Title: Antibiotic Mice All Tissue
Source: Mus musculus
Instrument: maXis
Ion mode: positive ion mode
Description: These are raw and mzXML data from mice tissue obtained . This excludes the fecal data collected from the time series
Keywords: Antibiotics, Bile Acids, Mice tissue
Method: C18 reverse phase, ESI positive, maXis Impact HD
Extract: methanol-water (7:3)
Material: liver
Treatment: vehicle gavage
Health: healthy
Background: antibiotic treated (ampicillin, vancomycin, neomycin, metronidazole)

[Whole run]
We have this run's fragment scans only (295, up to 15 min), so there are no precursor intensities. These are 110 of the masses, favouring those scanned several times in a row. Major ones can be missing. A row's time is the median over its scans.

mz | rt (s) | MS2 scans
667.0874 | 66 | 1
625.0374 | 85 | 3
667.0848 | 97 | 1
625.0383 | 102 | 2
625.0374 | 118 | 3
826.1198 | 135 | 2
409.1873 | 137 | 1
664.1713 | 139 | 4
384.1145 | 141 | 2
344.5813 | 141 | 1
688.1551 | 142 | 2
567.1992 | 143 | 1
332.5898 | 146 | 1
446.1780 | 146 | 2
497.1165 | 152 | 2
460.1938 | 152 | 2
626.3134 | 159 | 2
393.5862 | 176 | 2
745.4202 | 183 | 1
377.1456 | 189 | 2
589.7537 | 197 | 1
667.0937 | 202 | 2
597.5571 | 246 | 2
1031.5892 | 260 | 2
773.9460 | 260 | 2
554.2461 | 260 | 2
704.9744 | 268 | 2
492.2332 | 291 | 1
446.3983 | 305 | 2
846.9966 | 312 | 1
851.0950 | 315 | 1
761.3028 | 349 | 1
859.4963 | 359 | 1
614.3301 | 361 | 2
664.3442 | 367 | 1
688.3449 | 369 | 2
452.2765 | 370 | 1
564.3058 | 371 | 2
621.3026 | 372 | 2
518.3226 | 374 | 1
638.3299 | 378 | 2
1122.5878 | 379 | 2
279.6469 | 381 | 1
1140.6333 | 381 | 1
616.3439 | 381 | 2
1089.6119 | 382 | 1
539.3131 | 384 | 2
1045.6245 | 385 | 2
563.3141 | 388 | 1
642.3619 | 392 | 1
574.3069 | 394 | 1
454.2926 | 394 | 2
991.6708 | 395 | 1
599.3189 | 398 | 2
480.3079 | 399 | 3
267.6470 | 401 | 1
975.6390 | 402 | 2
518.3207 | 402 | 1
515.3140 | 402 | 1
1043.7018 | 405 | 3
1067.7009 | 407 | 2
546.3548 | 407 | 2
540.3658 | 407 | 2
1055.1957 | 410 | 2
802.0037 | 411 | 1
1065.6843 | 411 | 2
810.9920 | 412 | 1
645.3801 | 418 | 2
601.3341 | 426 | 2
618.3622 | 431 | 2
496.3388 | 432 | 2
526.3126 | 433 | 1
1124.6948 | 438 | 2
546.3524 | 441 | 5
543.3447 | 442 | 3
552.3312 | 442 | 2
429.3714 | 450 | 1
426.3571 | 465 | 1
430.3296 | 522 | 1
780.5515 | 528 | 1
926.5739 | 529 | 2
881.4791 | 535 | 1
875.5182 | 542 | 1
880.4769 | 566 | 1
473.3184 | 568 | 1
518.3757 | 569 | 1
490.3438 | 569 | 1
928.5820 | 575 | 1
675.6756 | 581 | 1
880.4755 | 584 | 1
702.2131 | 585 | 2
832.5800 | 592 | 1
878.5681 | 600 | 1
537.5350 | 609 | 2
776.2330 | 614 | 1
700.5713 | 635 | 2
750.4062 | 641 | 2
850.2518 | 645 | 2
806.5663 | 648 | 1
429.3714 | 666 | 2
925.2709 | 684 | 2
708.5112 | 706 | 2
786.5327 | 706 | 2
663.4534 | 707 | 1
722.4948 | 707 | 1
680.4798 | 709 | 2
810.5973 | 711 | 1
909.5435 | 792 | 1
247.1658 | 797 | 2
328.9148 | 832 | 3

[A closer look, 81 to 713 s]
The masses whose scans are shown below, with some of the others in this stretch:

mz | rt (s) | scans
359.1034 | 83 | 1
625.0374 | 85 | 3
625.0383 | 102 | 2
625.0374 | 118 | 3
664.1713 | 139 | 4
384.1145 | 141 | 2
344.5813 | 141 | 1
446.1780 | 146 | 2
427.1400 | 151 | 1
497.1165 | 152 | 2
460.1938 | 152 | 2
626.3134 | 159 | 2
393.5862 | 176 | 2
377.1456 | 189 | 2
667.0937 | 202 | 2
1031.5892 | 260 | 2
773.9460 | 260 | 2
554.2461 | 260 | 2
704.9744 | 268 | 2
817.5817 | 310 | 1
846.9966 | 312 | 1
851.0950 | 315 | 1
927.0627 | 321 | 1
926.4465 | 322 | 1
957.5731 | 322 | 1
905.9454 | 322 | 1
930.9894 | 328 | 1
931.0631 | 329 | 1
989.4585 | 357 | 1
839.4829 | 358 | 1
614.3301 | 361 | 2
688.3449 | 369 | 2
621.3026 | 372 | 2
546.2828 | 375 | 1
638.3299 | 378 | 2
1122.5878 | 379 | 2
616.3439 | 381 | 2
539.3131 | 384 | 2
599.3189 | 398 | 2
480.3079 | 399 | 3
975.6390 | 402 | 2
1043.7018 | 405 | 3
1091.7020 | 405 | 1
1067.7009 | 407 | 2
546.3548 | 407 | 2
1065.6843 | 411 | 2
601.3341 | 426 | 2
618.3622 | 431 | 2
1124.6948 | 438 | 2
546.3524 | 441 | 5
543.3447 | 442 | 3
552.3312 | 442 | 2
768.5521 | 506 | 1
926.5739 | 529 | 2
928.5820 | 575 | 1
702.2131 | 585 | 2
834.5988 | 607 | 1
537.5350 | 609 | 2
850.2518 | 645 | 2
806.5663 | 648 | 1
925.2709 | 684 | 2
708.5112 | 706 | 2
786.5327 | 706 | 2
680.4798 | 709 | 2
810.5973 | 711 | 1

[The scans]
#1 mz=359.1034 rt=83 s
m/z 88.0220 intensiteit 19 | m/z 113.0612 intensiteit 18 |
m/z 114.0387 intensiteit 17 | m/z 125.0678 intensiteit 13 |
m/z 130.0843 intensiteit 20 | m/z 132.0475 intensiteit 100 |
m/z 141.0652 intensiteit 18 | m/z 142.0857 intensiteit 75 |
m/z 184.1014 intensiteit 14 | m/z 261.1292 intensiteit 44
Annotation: C11H24N2O7PS+; most likely C11H23N2O7PS as [M+H]+. No structure assigned. Likely class: Organic phosphoric acids and derivatives.
Candidates for C11H23N2O7PS [M+H]+, with the chance of each:
Phosphopantetheine, CC(C)(COP(=O)(O)O)C(O)C(=O)NCCC(=O)NCCS 0.47
4'-Phosphopantetheine, CC(C)(COO[PH](=O)O)C(O)C(=O)NCCC(=O)NCCS 0.06
CC(C)(CO)C(OP(=O)(O)O)C(=O)NCCC(=O)NCCS 0.04
CC(CO)(COO[PH](=O)O)CC(=O)NCCC(=O)NCCS (in silico) 0.04
not listed 0.39
Peaks:
142.0857: C7H12NO2+
141.0652: C6H9N2O2+
132.0475: C5H10NOS+
88.0220: C3H6NS+

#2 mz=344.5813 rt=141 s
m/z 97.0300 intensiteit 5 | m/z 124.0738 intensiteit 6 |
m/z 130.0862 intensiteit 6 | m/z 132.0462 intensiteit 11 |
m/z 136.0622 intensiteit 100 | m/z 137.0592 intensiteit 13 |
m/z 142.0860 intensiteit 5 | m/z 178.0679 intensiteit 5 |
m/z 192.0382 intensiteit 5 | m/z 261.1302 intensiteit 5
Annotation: Low-mass fragments fit 142.0860 C7H12NO2+, 137.0592 C8H9O2+, 130.0862 C6H12NO2+. Formula: undetermined. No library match.

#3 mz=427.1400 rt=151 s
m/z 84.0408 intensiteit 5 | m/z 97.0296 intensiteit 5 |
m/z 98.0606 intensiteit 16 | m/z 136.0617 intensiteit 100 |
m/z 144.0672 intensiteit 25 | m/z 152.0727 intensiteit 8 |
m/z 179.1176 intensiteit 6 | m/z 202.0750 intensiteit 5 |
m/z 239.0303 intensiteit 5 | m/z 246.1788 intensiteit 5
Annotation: C16H23N6O6S+; most likely C16H22N6O6S as [M+H]+. No structure assigned.
Candidates for C16H22N6O6S [M+H]+, with the chance of each:
CC(=O)NC(CCSCC1OC(n2cnc3c(N)ncnc32)C(O)C1O)C(=O)O (in silico) 0.21
not listed 0.79
Peaks:
202.0750: C6H12N5OS+
179.1176: C10H15N2O+
152.0727: C5H14NO2S+
144.0672: C9H8N2+•
136.0617: C5H6N5+
98.0606: C5H8NO+

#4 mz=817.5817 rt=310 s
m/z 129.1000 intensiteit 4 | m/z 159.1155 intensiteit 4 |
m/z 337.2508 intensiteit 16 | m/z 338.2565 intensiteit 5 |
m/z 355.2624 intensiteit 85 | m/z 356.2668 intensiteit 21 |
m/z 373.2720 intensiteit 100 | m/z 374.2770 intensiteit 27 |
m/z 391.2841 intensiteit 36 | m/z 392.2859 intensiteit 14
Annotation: Composition C48H81O10+; not identified further. Likely class: Steroids and steroid derivatives.
Peaks:
391.2841: C24H39O4+
373.2720: C24H37O3+
355.2624: C24H35O2+
337.2508: C24H33O+
159.1155: C12H15+

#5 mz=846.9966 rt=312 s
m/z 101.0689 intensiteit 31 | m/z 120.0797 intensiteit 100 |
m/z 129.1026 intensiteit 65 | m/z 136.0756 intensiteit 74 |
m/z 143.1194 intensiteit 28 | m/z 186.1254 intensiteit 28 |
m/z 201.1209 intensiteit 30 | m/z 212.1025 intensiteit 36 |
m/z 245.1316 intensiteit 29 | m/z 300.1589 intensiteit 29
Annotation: Low-mass fragments fit 136.0756 C8H10NO+. Commonly read as 136.0756 (tyrosine immonium), though other structures fit. Formula: undetermined. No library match.

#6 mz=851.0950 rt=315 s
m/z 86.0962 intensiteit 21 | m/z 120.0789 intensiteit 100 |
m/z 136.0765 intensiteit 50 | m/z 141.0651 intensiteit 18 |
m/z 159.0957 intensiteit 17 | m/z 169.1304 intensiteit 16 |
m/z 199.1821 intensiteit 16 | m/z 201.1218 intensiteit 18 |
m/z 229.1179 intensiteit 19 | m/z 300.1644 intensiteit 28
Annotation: Low-mass fragments fit 141.0651 C6H9N2O2+, 86.0962 C5H12N+. Commonly read as 86.0962 (leucine or isoleucine immonium), though other structures fit. Formula: undetermined. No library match.

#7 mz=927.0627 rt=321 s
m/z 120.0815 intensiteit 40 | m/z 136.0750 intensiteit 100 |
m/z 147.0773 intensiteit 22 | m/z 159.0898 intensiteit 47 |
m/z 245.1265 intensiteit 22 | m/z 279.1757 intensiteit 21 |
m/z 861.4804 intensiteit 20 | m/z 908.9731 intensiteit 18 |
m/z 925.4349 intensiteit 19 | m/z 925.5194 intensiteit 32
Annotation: Low-mass fragments fit 136.0750 C8H10NO+. Commonly read as 136.0750 (tyrosine immonium), though other structures fit. Formula: undetermined. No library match.

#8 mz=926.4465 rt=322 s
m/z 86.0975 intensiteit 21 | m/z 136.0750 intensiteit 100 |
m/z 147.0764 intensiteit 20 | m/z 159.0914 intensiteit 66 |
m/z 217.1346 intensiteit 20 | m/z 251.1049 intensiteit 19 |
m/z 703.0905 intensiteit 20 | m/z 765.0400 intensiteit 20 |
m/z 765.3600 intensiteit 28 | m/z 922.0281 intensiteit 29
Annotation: Low-mass fragments fit 159.0914 C10H11N2+, 147.0764 C5H11N2O3+, 136.0750 C8H10NO+. Commonly read as 159.0914 (tryptophan immonium), 136.0750 (tyrosine immonium), though other structures fit. Formula: undetermined. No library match.

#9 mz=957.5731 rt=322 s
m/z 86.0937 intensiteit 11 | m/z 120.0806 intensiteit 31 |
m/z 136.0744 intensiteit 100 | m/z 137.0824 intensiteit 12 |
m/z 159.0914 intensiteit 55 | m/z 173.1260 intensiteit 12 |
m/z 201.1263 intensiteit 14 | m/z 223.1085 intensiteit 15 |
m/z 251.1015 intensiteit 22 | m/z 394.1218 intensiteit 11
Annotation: Low-mass fragments fit 159.0914 C10H11N2+, 120.0806 C8H10N+. Commonly read as 159.0914 (tryptophan immonium), 120.0806 (phenylalanine immonium), though other structures fit. Formula: undetermined. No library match.

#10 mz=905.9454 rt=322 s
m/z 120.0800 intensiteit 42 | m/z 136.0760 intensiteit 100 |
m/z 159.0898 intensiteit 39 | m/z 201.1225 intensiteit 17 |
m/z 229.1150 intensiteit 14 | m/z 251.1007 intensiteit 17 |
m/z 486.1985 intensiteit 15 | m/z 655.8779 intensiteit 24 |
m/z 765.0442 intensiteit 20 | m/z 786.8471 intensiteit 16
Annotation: Low-mass fragments fit 120.0800 C8H10N+. Commonly read as 120.0800 (phenylalanine immonium), though other structures fit. Formula: undetermined. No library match.

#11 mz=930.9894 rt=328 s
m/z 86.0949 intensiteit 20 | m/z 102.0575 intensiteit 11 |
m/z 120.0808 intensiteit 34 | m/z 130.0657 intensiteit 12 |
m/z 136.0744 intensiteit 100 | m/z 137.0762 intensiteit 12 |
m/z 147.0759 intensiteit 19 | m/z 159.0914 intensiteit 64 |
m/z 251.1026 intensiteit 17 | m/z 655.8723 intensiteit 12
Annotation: Low-mass fragments fit 159.0914 C10H11N2+, 147.0759 C5H11N2O3+, 120.0808 C8H10N+. Commonly read as 159.0914 (tryptophan immonium), 120.0808 (phenylalanine immonium), though other structures fit. Formula: undetermined. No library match.

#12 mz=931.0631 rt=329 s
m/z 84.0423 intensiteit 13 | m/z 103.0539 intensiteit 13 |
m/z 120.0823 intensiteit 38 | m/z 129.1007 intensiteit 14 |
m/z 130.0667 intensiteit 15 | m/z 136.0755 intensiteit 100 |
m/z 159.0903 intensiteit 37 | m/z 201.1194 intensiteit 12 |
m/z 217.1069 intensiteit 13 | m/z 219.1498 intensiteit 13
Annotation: Low-mass fragments fit 136.0755 C8H10NO+, 103.0539 C8H7+. Commonly read as 136.0755 (tyrosine immonium), though other structures fit. Formula: undetermined. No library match.

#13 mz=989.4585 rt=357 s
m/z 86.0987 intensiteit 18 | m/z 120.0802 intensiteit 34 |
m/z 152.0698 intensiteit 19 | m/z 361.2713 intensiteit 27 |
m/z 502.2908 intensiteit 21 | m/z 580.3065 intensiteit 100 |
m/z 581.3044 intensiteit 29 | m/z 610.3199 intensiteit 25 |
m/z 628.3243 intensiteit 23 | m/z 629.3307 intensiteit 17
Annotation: Low-mass fragments fit 152.0698 C8H10NO2+, 120.0802 C8H10N+. Commonly read as 120.0802 (phenylalanine immonium), though other structures fit. Formula: undetermined. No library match.

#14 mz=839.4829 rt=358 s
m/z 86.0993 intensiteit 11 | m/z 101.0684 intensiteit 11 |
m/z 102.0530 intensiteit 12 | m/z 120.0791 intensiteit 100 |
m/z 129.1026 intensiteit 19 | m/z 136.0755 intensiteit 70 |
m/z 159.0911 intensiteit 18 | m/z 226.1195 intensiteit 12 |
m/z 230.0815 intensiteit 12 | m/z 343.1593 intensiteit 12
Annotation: Low-mass fragments fit 159.0911 C10H11N2+, 136.0755 C8H10NO+. Commonly read as 159.0911 (tryptophan immonium), 136.0755 (tyrosine immonium), though other structures fit. Formula: undetermined. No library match.

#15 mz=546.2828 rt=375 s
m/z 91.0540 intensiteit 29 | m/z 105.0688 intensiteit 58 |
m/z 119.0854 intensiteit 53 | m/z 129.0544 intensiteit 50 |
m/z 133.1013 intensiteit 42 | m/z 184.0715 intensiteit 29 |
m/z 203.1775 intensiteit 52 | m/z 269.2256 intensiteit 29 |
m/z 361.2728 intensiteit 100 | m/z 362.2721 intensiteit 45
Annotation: Composition C26H45NO9P+; not identified further.
Peaks:
361.2728: C23H37O3+
269.2256: C20H29+
133.1013: C10H13+
129.0544: C6H9O3+
119.0854: C9H11+
105.0688: C8H9+
91.0540: C7H7+

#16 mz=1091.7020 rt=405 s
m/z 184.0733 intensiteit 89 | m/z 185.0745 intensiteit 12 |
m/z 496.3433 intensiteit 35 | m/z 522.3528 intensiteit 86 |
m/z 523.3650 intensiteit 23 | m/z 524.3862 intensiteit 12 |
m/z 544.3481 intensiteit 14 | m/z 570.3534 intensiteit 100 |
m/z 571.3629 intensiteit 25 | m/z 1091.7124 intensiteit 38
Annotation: Composition C56H105N2O14P2+; not identified further. Another ion of the same compound would help confirm this. Much of the strong signal is not assigned to this ion.

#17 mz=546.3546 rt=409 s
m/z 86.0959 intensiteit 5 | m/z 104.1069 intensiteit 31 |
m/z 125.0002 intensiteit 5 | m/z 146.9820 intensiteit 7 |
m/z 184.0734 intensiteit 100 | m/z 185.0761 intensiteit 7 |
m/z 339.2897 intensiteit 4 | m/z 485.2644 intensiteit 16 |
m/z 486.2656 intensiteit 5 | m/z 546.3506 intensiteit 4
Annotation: Composition C28H53NO7P+; not identified further.
Peaks:
546.3506: C28H53NO7P+ (precursor)
125.0002: C2H6O4P+
104.1069: C5H14NO+
86.0959: C5H12N+

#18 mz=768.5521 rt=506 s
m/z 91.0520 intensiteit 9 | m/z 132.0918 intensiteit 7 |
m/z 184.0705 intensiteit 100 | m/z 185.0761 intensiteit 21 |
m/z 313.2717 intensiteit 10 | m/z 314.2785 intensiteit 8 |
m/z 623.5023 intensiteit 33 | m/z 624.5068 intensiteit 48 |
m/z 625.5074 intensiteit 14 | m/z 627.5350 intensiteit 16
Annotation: Composition C43H79NO8P+; not identified further.

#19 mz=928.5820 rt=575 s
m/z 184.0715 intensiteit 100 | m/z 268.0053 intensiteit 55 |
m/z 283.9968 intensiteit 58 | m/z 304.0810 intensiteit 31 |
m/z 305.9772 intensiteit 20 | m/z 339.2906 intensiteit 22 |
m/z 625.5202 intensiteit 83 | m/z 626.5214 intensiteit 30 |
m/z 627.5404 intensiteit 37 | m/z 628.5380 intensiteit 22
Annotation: Formula: undetermined. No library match.

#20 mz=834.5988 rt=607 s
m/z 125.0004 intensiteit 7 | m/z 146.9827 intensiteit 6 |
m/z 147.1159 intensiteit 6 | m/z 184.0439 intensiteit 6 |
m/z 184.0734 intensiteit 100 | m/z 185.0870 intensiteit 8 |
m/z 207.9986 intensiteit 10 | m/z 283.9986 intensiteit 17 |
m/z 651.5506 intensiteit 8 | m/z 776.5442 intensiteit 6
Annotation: C48H85NO8P+; most likely C48H84NO8P as [M+H]+. No structure assigned. Likely class: Glycerophospholipids.
Peaks:
147.1159: C11H15+

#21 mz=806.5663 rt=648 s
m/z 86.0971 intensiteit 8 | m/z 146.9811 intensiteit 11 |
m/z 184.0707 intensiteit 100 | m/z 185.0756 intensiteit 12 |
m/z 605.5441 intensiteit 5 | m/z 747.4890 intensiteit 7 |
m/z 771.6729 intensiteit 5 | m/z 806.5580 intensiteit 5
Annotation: Ion formula probably C46H81NO8P+. A better scan would help confirm this.

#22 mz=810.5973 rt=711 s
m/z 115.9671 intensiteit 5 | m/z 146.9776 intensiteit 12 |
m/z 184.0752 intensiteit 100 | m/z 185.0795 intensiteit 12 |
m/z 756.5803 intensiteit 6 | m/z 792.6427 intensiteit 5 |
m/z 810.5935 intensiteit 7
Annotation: Composition C44H86NNaO8P+; not identified further.

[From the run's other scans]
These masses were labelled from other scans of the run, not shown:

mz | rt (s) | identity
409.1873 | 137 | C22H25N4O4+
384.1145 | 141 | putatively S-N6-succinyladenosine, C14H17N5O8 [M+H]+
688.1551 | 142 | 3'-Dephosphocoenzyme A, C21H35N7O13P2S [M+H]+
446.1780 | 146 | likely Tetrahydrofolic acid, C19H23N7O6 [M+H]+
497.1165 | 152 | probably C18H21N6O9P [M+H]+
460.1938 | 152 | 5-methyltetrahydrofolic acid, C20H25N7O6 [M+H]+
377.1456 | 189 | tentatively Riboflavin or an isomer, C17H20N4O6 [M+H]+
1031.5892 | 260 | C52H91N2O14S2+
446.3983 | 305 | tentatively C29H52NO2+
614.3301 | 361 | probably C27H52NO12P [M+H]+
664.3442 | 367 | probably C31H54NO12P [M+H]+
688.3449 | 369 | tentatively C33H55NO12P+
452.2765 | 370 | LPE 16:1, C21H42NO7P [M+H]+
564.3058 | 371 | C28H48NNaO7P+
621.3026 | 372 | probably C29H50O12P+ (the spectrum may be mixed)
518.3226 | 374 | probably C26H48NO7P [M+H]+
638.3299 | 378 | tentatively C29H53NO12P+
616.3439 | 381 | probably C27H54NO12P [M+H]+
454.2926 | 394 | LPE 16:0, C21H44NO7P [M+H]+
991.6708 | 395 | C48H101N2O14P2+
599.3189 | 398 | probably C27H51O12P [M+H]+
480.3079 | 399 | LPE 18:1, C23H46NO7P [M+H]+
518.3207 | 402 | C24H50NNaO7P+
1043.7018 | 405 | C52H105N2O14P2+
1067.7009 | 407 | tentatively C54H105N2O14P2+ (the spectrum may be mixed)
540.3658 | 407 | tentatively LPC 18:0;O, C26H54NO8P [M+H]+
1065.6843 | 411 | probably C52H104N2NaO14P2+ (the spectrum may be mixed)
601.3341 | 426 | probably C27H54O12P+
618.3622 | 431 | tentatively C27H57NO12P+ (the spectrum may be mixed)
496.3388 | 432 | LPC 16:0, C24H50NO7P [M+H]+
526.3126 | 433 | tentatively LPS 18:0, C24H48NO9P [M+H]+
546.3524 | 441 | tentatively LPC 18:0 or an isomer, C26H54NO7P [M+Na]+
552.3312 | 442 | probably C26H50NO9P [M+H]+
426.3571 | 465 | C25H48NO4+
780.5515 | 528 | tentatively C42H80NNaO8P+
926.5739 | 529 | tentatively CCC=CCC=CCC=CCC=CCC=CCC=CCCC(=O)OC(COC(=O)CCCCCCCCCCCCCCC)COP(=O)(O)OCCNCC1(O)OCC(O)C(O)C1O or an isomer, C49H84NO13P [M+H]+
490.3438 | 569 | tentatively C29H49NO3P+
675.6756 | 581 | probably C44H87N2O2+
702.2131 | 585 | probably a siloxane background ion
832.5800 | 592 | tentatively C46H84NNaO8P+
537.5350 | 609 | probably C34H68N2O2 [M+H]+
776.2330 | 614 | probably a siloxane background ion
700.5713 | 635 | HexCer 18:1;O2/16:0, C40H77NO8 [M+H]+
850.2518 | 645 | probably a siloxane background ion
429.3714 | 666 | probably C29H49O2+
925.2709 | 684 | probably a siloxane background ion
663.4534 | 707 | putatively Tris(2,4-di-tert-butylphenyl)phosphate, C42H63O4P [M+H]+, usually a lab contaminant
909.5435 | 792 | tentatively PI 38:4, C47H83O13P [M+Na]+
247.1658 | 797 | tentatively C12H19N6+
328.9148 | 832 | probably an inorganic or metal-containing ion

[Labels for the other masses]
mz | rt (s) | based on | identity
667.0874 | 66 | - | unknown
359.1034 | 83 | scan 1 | probably C11H23N2O7PS [M+H]+
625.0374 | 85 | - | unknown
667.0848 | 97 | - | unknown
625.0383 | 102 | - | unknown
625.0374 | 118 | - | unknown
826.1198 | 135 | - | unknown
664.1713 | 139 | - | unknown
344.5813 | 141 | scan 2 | unknown
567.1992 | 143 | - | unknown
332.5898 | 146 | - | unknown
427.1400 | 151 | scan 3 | probably C16H22N6O6S [M+H]+
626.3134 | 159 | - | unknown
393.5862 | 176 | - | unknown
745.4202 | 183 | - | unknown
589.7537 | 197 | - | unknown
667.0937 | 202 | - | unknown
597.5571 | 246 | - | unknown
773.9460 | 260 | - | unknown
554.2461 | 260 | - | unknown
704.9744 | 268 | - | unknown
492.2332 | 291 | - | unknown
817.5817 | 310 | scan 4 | C48H81O10+
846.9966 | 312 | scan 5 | unknown
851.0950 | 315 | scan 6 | unknown
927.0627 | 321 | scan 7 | unknown
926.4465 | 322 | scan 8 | unknown
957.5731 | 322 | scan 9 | unknown
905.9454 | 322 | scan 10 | unknown
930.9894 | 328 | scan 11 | unknown
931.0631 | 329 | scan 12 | unknown
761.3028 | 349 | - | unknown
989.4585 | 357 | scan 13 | unknown
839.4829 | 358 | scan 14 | unknown
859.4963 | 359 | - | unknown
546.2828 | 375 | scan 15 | C26H45NO9P+
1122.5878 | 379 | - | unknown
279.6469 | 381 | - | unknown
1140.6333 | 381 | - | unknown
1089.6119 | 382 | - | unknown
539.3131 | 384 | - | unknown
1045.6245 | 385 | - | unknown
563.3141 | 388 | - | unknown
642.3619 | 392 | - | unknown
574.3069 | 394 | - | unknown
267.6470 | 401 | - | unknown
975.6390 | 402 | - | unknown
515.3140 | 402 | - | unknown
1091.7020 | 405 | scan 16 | probably C56H105N2O14P2+ (the spectrum may be mixed)
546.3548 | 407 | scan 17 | C28H53NO7P+
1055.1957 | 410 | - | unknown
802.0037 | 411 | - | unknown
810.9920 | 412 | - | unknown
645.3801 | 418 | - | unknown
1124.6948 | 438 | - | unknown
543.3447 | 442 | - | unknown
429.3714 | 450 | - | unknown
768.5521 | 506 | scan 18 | probably C43H79NO8P+
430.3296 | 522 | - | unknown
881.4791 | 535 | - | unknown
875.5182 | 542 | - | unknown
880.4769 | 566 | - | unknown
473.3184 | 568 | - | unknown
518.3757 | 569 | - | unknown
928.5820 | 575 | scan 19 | unknown
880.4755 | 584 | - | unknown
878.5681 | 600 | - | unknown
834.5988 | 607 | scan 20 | probably C48H84NO8P [M+H]+
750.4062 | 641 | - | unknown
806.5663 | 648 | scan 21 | tentatively C46H81NO8P+
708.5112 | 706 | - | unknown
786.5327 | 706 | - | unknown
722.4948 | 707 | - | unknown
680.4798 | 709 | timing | probably [M+NH4]+ of the molecule that gives 663.4534 (putatively Tris(2,4-di-tert-butylphenyl)phosphate), usually a lab contaminant
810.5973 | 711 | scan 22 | C44H86NNaO8P+

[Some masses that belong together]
- At 707 s, 2 masses probably come from one molecule, putatively Tris(2,4-di-tert-butylphenyl)phosphate (C42H63O4P), usually a lab contaminant: 663.4534 [M+H]+ and 680.4798 [M+NH4]+.